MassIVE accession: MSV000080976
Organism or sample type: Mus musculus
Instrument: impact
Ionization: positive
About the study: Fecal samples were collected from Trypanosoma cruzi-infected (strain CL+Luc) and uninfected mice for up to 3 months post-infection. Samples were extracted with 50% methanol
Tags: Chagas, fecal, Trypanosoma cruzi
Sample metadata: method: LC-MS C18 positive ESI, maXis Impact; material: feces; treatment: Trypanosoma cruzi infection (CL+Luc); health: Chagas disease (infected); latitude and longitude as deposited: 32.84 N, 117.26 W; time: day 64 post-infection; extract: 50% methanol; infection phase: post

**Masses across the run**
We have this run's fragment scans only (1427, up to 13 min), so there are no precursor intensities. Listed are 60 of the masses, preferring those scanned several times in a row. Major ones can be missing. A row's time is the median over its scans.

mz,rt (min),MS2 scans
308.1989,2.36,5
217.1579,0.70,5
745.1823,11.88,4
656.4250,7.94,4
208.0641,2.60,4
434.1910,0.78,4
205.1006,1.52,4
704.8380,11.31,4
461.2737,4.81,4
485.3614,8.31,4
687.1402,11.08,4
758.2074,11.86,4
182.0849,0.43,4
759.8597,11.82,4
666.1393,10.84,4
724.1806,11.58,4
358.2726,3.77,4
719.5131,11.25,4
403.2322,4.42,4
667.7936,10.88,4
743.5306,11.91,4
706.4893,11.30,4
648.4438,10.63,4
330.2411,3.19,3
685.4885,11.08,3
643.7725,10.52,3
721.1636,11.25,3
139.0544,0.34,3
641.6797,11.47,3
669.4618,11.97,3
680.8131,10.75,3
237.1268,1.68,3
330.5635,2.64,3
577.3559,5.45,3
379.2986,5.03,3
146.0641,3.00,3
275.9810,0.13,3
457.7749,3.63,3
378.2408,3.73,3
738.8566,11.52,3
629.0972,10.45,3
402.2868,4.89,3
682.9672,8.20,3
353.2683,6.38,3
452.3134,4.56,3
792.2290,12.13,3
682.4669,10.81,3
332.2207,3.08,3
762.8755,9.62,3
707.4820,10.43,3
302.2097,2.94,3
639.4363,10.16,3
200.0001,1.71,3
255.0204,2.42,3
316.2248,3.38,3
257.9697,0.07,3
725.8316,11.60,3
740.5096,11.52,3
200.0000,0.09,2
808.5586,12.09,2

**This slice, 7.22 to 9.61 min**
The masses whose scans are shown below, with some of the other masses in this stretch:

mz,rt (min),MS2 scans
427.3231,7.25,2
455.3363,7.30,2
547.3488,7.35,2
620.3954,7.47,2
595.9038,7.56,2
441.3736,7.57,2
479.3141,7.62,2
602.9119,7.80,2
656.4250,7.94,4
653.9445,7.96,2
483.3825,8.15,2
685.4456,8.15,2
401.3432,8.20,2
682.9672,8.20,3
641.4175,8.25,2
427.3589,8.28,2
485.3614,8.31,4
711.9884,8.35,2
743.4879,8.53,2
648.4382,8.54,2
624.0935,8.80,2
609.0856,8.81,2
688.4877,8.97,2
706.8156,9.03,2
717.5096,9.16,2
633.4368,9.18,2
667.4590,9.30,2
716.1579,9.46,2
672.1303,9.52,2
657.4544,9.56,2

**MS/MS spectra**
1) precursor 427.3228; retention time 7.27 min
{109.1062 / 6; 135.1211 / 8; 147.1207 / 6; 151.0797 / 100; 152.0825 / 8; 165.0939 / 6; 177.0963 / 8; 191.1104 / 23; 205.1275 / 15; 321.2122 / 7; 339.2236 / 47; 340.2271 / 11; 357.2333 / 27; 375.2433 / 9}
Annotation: Tentative composition C28H43O3+. Some main peaks are unassigned, so the spectrum may be mixed.

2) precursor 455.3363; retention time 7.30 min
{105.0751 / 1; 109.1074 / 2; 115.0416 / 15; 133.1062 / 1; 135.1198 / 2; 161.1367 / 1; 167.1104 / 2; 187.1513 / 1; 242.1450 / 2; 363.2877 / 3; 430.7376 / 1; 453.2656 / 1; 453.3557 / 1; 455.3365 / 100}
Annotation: Tentative composition C24H48NaO6+. A better scan would help confirm this.

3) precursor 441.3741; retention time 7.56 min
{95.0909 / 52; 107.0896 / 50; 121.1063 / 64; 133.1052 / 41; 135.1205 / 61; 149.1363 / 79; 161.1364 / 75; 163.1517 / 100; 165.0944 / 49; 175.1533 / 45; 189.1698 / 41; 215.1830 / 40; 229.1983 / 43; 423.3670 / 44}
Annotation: Composition C30H49O2+; not identified further. A better scan would help confirm this. Some main peaks are unassigned, so the spectrum may be mixed.

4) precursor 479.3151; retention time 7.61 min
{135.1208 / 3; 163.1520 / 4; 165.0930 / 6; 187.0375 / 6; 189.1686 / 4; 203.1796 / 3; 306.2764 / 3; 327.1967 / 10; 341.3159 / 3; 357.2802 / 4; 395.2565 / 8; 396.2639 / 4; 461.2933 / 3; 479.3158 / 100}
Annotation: Tentative composition C29H44NaO4+. A better scan would help confirm this. Estimated probability 0.68.
Structure candidates for C29H44O4 [M+Na]+, most likely first:
0.26 Callystatin A, CCC(C=CC1CC=CC(=O)O1)=CC(C)CC=CC(C)=CC(C)C(=O)C(C)C(O)C(C)CC
0.04 COc1cc(C)c(OC)c(CC=C(C)CCC=C(C)CCCC(C)C(=O)CC2OC2(C)C)c1
0.70 other
Peaks:
165.0930 = C10H13O2+
187.0375 = C9H8NaO3+
395.2565 = C24H36NaO3+ (C5H8O lost)
479.3158 = C29H44NaO4+ (precursor)

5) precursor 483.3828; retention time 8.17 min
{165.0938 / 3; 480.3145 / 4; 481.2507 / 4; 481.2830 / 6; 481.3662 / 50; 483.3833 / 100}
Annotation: Tentative composition C30H52NaO3+.

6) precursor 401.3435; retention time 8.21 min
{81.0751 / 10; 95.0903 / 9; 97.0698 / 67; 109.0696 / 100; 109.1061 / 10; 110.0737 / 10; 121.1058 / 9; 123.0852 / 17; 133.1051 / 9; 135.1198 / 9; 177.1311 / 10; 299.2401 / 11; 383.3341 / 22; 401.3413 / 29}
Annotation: Likely formula C27H44O2 ([M+H]+, ion C27H45O2+). Some main peaks are unassigned, so the spectrum may be mixed.

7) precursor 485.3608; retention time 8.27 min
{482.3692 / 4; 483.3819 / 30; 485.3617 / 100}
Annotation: Composition C29H50NaO4+; not identified further. Another ion of the same compound would help confirm this.

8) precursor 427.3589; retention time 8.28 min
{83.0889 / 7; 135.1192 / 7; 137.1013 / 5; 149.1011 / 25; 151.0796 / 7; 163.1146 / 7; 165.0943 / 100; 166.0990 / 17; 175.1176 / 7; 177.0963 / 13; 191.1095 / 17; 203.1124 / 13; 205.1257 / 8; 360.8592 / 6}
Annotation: Tentative composition C29H47O2+. A better scan would help confirm this. Some main peaks are unassigned, so the spectrum may be mixed.

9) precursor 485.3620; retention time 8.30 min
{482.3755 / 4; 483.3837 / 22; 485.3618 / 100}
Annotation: Composition C29H50NaO4+; not identified further. Another ion of the same compound would help confirm this.

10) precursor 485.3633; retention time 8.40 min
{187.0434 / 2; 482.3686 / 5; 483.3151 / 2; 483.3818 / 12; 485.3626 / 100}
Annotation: Composition C29H50NaO4+; not identified further. Another ion of the same compound would help confirm this.

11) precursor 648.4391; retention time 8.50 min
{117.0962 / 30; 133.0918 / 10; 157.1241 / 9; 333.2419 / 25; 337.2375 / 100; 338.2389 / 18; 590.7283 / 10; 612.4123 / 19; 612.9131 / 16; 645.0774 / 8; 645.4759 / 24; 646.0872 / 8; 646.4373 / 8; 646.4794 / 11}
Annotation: Tentative composition C33H62NO11+. This spectrum alone may not be enough to confirm it. Estimated probability 0.72.
Peaks:
157.1241 = C9H17O2+
333.2419 = C21H33O3+
337.2375 = C20H33O4+
612.4123 = C33H58NO9+ (2 H2O lost)

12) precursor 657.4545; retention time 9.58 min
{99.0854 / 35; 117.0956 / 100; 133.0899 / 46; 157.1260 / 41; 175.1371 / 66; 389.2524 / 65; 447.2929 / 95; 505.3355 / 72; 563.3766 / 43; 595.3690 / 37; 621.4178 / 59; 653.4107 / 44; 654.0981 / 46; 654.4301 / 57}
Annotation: Tentative composition C34H66NaO10+. This spectrum alone may not be enough to confirm it. Some main peaks are unassigned, so the spectrum may be mixed.

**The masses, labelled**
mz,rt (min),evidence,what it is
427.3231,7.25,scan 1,tentatively C28H43O3+ (the spectrum may be mixed)
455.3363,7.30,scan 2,tentatively C24H48NaO6+
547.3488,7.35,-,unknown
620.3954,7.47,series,"probably a PEG-type polymer or detergent, one of a series 44.026 Da apart in neutral mass"
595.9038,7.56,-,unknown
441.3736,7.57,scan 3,probably C30H49O2+ (the spectrum may be mixed)
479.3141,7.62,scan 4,tentatively C29H44NaO4+
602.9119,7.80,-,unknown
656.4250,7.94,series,"probably a PEG-type polymer or detergent, one of a series 44.026 Da apart in neutral mass"
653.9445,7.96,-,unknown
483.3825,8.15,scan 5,tentatively C30H52NaO3+
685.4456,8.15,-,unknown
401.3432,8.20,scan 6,probably C27H44O2 [M+H]+ (the spectrum may be mixed)
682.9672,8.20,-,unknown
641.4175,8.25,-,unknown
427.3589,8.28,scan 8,tentatively C29H47O2+ (the spectrum may be mixed)
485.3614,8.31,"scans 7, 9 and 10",probably C29H50NaO4+
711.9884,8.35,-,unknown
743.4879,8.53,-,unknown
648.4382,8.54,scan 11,tentatively C33H62NO11+
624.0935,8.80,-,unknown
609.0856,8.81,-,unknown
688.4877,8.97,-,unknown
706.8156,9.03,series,"probably a PEG-type polymer or detergent, one of a series 44.026 Da apart in neutral mass"
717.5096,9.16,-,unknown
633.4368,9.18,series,"probably a PEG-type polymer or detergent, one of a series 44.026 Da apart in neutral mass"
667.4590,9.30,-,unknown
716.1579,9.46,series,"probably a PEG-type polymer or detergent, one of a series 44.026 Da apart in neutral mass"
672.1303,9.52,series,"probably a PEG-type polymer or detergent, one of a series 44.026 Da apart in neutral mass"
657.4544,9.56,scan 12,"tentatively C34H66NaO10+ (the spectrum may be mixed), in a PEG-type series, so probably a contaminant"